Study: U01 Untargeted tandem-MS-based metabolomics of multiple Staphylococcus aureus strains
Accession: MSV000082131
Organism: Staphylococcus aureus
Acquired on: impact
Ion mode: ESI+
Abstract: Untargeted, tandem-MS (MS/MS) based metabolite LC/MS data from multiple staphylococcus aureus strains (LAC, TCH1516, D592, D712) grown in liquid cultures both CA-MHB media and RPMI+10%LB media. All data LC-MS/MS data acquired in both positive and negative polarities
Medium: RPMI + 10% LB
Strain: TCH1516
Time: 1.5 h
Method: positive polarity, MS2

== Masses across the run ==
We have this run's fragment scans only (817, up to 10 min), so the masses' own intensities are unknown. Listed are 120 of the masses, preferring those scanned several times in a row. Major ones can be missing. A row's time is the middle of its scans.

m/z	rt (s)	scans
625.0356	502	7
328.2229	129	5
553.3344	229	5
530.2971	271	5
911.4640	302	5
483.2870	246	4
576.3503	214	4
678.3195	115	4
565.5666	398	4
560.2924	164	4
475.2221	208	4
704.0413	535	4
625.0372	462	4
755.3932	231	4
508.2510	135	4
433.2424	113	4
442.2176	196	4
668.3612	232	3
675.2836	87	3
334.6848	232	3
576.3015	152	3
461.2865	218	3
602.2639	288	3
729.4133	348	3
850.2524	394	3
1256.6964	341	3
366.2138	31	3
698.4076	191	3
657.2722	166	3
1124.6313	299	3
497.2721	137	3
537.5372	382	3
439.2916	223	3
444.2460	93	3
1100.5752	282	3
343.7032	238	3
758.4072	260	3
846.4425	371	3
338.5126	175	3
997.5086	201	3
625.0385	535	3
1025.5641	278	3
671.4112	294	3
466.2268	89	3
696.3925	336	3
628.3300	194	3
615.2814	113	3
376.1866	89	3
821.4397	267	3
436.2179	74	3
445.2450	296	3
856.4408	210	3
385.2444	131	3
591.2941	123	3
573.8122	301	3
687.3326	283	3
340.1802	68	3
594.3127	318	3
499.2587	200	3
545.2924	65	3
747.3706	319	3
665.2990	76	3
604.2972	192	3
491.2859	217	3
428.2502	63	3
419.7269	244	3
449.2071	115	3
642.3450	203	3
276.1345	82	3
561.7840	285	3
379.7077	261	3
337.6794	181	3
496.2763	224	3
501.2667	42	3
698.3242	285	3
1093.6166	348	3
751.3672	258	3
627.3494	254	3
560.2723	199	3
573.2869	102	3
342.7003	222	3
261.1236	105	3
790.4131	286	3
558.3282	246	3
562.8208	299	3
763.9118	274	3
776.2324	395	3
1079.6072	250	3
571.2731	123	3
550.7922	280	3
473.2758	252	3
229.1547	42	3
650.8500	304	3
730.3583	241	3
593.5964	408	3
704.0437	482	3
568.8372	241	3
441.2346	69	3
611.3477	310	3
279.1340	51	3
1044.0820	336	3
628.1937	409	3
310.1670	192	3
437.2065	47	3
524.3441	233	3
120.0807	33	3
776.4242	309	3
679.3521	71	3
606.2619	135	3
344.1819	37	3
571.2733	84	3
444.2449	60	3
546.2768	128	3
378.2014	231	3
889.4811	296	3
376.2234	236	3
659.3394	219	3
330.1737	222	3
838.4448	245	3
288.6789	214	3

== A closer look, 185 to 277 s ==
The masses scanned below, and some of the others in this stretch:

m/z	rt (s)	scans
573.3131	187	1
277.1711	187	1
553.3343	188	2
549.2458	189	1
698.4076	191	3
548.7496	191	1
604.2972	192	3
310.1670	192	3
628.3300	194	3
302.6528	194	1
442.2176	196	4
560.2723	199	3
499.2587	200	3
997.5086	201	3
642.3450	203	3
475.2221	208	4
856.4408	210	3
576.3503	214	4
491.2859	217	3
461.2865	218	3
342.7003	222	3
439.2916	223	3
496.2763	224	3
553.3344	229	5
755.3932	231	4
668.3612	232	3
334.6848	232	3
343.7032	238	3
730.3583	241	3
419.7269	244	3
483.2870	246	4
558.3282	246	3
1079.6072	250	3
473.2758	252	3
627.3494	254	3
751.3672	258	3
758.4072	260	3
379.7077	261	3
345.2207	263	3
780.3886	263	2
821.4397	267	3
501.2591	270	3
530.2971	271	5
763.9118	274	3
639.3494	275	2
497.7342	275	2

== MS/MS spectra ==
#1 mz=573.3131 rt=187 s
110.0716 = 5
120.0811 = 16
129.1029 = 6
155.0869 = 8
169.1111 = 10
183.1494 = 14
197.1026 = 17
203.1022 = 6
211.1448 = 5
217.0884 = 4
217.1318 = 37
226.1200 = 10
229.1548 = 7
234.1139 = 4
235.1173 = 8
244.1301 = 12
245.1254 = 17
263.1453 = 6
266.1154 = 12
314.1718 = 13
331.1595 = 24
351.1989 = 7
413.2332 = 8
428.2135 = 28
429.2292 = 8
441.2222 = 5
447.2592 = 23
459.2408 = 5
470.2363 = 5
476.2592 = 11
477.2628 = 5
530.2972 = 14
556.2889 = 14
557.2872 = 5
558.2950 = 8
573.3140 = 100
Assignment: C27H41N8O6+; most likely C27H40N8O6 as [M+H]+. No structure assigned. Estimated probability 0.88. Class: Polypeptides. This scan alone may not settle the call.
Assigned peaks:
  m/z 573.3140 C27H41N8O6+ precursor
  m/z 556.2889 C27H38N7O6+ (loss of NH3)
  m/z 476.2592 C22H34N7O5+ (loss of C5H7NO)
  m/z 470.2363 C24H32N5O5+
  m/z 459.2408 C21H31N8O4+
  m/z 229.1548 C11H21N2O3+
  m/z 217.1318 C13H17N2O+
  m/z 211.1448 C11H19N2O2+
  m/z 183.1494 C10H19N2O+
  m/z 129.1029 C6H13N2O+
  m/z 120.0811 C8H10N+
  m/z 110.0716 C5H8N3+

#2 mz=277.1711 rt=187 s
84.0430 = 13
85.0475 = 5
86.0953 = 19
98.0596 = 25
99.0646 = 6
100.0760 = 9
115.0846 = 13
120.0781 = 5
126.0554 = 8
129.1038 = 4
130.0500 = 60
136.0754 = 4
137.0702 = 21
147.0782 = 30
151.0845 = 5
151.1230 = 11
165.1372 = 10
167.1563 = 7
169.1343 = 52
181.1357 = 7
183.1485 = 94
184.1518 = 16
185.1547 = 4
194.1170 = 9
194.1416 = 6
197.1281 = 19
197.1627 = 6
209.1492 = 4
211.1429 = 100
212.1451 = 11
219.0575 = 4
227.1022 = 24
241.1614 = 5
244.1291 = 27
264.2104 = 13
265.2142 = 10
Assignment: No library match. Formula: undetermined. Small ions: 151.1230 C9H15N2+, 86.0953 C5H12N+. Possible markers: 86.0953 (leucine or isoleucine immonium).

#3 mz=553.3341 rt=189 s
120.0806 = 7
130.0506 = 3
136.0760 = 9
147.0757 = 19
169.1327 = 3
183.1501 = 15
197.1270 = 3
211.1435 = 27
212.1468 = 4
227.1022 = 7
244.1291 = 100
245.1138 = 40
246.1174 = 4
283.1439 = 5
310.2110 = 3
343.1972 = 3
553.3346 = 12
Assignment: [M+H]+ of C26H44N6O7; a weak lead is CC(C)CC(N)C(=O)N1CCCC1C(=O)NC(C(=O)N1CCCC1C(=O)NC(CCC(N)=O)C(=O)O)C(C)C or something close to it. Estimated probability 0.58.
Assigned peaks:
  m/z 553.3346 C26H45N6O7+ precursor
  m/z 283.1439 C17H19N2O2+
  m/z 244.1291 C10H18N3O4+
  m/z 211.1435 C11H19N2O2+
  m/z 147.0757 C5H11N2O3+
  m/z 136.0760 C8H10NO+
  m/z 120.0806 C8H10N+

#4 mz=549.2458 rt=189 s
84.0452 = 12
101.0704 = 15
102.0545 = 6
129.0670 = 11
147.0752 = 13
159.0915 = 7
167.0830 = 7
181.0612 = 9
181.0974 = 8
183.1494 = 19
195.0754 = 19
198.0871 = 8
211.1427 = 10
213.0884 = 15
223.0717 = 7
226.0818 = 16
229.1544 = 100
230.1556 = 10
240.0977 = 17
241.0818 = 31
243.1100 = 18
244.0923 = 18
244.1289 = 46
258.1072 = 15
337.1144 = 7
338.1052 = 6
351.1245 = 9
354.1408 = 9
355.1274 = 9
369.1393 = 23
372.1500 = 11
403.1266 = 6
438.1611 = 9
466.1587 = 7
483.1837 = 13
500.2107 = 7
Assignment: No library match. Formula: undetermined. Small ions: 102.0545 C4H8NO2+, 101.0704 C4H9N2O+, 84.0452 C4H6NO+.

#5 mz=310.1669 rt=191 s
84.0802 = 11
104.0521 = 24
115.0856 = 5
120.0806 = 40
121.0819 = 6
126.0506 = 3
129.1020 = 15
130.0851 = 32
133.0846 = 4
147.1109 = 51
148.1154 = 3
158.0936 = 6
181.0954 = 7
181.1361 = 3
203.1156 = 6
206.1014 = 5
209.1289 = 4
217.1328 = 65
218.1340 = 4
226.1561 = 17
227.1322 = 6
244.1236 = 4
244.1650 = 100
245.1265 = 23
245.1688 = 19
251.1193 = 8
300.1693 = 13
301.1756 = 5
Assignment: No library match. Formula: undetermined. Small ions: 120.0806 C8H10N+, 84.0802 C5H10N+. Possible markers: 120.0806 (phenylalanine immonium).

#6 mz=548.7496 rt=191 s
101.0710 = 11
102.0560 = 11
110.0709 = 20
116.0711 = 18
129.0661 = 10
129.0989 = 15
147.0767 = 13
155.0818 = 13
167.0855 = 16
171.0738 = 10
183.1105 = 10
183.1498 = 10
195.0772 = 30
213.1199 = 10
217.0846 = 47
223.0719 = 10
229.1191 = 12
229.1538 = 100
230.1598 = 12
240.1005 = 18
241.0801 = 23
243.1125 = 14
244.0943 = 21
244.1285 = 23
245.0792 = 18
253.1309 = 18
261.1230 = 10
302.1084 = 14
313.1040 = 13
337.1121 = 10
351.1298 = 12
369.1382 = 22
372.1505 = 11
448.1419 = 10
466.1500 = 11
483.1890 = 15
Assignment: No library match. Formula: undetermined. Small ions: 116.0711 C5H10NO2+, 101.0710 C4H9N2O+.

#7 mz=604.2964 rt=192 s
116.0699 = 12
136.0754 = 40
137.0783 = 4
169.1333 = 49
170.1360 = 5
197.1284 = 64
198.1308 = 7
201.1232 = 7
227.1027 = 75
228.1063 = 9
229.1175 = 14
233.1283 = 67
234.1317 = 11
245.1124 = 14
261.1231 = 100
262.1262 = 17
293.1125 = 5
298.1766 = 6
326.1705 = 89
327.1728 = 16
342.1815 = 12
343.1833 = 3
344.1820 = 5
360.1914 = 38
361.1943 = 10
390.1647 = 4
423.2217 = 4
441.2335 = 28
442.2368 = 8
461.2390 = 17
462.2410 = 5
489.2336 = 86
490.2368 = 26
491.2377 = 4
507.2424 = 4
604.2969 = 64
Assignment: Likely beta-casochemotide-1, CC(C)C(NC(=O)C1CCCN1C(=O)C(N)Cc1ccc(O)cc1)C(=O)NC(CCC(=O)O)C(=O)N1CCCC1C(=O)O or a close isomer (C29H41N5O9, [M+H]+). Estimated probability 0.74. Class: Polypeptides.
Assigned peaks:
  m/z 604.2969 C29H42N5O9+ precursor
  m/z 507.2424 C24H35N4O8+ (loss of C5H7NO)
  m/z 489.2336 C24H33N4O7+
  m/z 342.1815 C19H24N3O3+
  m/z 293.1125 C14H17N2O5+
  m/z 261.1231 C14H17N2O3+
  m/z 245.1124 C10H17N2O5+
  m/z 233.1283 C13H17N2O2+
  m/z 229.1175 C10H17N2O4+
  m/z 227.1027 C10H15N2O4+
  m/z 201.1232 C9H17N2O3+
  m/z 197.1284 C10H17N2O2+
  m/z 169.1333 C9H17N2O+
  m/z 136.0754 C8H10NO+
  m/z 116.0699 C5H10NO2+

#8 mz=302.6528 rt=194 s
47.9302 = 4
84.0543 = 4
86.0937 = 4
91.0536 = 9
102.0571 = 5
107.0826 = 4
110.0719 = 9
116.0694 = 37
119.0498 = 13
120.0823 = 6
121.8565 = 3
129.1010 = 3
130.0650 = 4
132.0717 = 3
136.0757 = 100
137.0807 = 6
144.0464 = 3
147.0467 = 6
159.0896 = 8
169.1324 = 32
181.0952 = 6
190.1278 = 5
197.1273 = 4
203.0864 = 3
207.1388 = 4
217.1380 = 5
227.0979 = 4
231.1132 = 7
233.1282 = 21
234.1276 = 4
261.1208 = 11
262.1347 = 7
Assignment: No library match. Formula: undetermined. Small ions: 91.0536 C7H7+.

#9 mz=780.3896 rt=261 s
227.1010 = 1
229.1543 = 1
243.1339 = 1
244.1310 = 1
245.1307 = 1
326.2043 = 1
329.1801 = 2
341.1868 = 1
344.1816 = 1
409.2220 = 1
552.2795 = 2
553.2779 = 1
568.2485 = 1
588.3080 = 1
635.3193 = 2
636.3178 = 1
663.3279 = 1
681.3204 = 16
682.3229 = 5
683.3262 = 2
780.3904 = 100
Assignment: C37H55N7NaO10+; most likely C37H55N7O10 as [M+Na]+. No structure assigned. Estimated probability 0.82. Class: Carboxylic acids and derivatives. Another ion of the same compound would help confirm this.

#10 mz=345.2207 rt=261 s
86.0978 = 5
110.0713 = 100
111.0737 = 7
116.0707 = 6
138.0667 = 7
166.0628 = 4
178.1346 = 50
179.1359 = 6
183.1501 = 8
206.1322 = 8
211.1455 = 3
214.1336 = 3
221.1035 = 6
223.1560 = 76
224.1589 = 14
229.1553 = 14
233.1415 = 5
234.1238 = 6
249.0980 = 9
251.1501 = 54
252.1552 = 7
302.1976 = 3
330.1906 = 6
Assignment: Likely magnesium adduct ion: MgC13H34N2O5Na+. Estimated probability 0.51.

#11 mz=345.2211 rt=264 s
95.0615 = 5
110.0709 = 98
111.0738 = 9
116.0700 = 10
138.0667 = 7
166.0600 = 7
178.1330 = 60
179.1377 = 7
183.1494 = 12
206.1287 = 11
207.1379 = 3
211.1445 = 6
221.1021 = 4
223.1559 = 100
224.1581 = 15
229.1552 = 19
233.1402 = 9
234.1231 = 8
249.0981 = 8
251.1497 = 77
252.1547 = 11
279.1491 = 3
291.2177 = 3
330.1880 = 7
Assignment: Likely magnesium adduct ion: MgC13H34N2O5Na+. Estimated probability 0.51.

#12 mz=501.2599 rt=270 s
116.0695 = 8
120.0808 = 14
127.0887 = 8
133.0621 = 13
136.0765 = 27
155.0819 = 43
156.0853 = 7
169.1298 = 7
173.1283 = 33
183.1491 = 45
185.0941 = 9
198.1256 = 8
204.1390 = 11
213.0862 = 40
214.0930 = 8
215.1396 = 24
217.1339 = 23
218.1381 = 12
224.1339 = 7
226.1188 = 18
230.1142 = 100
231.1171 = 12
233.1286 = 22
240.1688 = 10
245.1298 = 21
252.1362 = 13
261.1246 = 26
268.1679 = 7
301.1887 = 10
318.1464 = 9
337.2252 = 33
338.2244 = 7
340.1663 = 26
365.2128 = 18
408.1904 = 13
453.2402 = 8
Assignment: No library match. Formula: undetermined. Small ions: 120.0808 C8H10N+, 116.0695 C5H10NO2+.

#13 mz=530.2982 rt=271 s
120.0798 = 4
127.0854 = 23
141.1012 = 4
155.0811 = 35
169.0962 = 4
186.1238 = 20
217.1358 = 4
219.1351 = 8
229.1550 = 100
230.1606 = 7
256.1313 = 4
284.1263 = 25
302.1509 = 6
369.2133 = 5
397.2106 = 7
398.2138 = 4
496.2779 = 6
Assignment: [M+H]+ of C27H39N5O6; a weak lead is CCC(C)C(NC(=O)C1CCCN1C(=O)C(Cc1ccccc1)NC(=O)C1CCCN1C(=O)CN)C(=O)O or something close to it. Estimated probability 0.52. Class: Polypeptides.
Structure candidates for C27H39N5O6 [M+H]+, most likely first:
  CCC(C)C(NC(=O)C1CCCN1C(=O)C(Cc1ccccc1)NC(=O)C1CCCN1C(=O)CN)C(=O)O: 29%
  CC(C)CC(NC(=O)C1CCCN1C(=O)C(Cc1ccccc1)NC(=O)C1CCCN1C(=O)CN)C(=O)O: 17%
  none of these: 54%
Assigned peaks:
  m/z 397.2106 C23H29N2O4+
  m/z 302.1509 C16H20N3O3+
  m/z 284.1263 C17H18NO3+
  m/z 229.1550 C11H21N2O3+
  m/z 186.1238 C8H16N3O2+
  m/z 169.0962 C8H13N2O2+
  m/z 155.0811 C7H11N2O2+
  m/z 141.1012 C7H13N2O+
  m/z 127.0854 C6H11N2O+
  m/z 120.0798 C8H10N+

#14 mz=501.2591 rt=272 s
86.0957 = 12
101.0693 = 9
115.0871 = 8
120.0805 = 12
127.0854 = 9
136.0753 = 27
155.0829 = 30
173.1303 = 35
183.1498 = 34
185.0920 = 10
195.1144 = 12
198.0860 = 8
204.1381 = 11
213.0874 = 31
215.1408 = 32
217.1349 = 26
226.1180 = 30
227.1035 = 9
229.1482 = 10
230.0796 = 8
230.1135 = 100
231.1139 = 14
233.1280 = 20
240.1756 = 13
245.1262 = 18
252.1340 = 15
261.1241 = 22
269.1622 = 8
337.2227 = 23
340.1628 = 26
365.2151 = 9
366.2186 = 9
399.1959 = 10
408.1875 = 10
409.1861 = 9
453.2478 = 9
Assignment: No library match. Formula: undetermined. Small ions: 120.0805 C8H10N+, 115.0871 C5H11N2O+, 101.0693 C4H9N2O+, 86.0957 C5H12N+.

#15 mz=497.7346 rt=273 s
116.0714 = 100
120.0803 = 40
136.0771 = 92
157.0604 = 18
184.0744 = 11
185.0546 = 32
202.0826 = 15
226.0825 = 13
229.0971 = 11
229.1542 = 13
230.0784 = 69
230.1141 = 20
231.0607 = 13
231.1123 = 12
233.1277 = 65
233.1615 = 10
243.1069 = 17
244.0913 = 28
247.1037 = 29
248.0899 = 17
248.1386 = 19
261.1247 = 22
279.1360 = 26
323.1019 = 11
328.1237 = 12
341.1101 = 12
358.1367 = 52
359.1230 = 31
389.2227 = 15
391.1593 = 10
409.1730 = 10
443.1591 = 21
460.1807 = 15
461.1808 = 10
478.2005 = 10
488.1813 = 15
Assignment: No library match. Formula: undetermined. Small ions: 120.0803 C8H10N+, 116.0714 C5H10NO2+. Possible markers: 120.0803 (phenylalanine immonium).

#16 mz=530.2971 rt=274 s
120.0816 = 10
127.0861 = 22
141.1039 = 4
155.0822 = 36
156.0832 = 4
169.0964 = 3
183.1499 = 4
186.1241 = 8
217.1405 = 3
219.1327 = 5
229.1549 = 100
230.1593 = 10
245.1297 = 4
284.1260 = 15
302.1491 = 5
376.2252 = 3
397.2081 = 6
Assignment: [M+H]+ of C27H39N5O6; a weak lead is CCC(C)C(NC(=O)C1CCCN1C(=O)C(Cc1ccccc1)NC(=O)C1CCCN1C(=O)CN)C(=O)O or something close to it. Estimated probability 0.51. Class: Polypeptides.
Structure candidates for C27H39N5O6 [M+H]+, most likely first:
  CCC(C)C(NC(=O)C1CCCN1C(=O)C(Cc1ccccc1)NC(=O)C1CCCN1C(=O)CN)C(=O)O: 29%
  CC(C)CC(NC(=O)C1CCCN1C(=O)C(Cc1ccccc1)NC(=O)C1CCCN1C(=O)CN)C(=O)O: 17%
  none of these: 54%
Assigned peaks:
  m/z 302.1491 C16H20N3O3+
  m/z 284.1260 C17H18NO3+
  m/z 229.1549 C11H21N2O3+
  m/z 219.1327 C9H19N2O4+
  m/z 127.0861 C6H11N2O+

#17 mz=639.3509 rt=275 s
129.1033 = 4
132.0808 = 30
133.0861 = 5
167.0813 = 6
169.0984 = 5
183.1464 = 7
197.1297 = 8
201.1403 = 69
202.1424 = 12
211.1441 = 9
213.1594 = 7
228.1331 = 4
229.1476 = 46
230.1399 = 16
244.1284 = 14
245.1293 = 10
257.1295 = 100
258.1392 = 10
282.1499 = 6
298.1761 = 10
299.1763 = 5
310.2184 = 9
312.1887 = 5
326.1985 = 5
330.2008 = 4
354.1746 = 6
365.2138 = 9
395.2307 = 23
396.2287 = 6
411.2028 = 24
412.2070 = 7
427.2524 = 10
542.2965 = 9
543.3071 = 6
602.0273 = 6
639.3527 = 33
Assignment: C33H47N6O7+; most likely C33H46N6O7 as [M+H]+. No structure assigned. Estimated probability 0.88.
Assigned peaks:
  m/z 639.3527 C33H47N6O7+ precursor
  m/z 542.2965 C28H40N5O6+ (loss of C5H7NO)
  m/z 427.2524 C20H35N4O6+
  m/z 411.2028 C22H27N4O4+
  m/z 395.2307 C24H31N2O3+
  m/z 354.1746 C15H24N5O5+
  m/z 330.2008 C15H28N3O5+
  m/z 326.1985 C18H24N5O+
  m/z 310.2184 C14H32NO6+
  m/z 282.1499 C18H20NO2+
  m/z 258.1392 C6H20N5O6+
  m/z 244.1284 C10H18N3O4+
  m/z 230.1399 C12H16N5+
  m/z 228.1331 C10H18N3O3+
  m/z 213.1594 C11H21N2O2+
  m/z 211.1441 C11H19N2O2+
  m/z 167.0813 C8H11N2O2+
  m/z 132.0808 C9H10N+

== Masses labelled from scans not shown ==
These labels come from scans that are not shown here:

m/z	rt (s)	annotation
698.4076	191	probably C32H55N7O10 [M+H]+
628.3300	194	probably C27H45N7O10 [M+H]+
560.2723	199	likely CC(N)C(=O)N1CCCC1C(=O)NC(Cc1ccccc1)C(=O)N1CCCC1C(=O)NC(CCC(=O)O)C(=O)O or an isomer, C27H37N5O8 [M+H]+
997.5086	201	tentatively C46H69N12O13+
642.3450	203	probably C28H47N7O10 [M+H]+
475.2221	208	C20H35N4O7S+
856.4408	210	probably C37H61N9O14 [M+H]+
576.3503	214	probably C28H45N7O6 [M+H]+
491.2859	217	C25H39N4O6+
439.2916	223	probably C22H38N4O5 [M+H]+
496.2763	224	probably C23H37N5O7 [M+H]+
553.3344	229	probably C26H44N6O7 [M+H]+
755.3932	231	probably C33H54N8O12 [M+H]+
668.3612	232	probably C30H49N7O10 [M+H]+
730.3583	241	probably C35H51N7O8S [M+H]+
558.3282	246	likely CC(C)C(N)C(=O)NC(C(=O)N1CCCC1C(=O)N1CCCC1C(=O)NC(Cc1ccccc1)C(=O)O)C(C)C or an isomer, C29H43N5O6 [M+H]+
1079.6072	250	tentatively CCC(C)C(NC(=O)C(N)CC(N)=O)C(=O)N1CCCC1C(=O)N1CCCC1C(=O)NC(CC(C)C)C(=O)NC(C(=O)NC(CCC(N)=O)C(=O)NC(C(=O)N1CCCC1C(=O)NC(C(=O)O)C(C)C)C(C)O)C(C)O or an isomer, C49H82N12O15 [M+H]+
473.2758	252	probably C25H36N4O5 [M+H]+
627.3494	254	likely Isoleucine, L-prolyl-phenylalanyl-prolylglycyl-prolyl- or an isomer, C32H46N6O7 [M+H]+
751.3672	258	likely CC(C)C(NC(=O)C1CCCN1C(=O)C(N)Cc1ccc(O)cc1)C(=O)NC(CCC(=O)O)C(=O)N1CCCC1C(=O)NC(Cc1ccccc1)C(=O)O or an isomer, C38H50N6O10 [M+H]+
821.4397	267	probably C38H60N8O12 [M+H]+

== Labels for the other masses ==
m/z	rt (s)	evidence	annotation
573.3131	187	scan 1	probably C27H40N8O6 [M+H]+
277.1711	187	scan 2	unknown
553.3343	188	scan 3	tentatively CC(C)CC(N)C(=O)N1CCCC1C(=O)NC(C(=O)N1CCCC1C(=O)NC(CCC(N)=O)C(=O)O)C(C)C or an isomer, C26H44N6O7 [M+H]+
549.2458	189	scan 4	unknown
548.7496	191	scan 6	unknown
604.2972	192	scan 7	likely beta-casochemotide-1 or an isomer, C29H41N5O9 [M+H]+
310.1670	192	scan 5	unknown
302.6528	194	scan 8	unknown
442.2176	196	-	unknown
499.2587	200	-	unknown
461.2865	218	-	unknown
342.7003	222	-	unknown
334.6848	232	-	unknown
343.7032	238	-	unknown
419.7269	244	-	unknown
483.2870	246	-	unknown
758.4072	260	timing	probably [M+H]+ of the molecule that gives 780.3886 (C37H55N7O10)
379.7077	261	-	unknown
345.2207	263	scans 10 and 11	probably a magnesium adduct ion
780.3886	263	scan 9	probably C37H55N7O10 [M+Na]+
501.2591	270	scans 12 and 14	unknown
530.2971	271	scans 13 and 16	tentatively CCC(C)C(NC(=O)C1CCCN1C(=O)C(Cc1ccccc1)NC(=O)C1CCCN1C(=O)CN)C(=O)O or an isomer, C27H39N5O6 [M+H]+
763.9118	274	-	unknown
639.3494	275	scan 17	probably C33H46N6O7 [M+H]+
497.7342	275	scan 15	unknown

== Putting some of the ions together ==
- At 263 s, 2 masses probably come from one molecule, C37H55N7O10: 780.3886 [M+Na]+ and 758.4072 [M+H]+.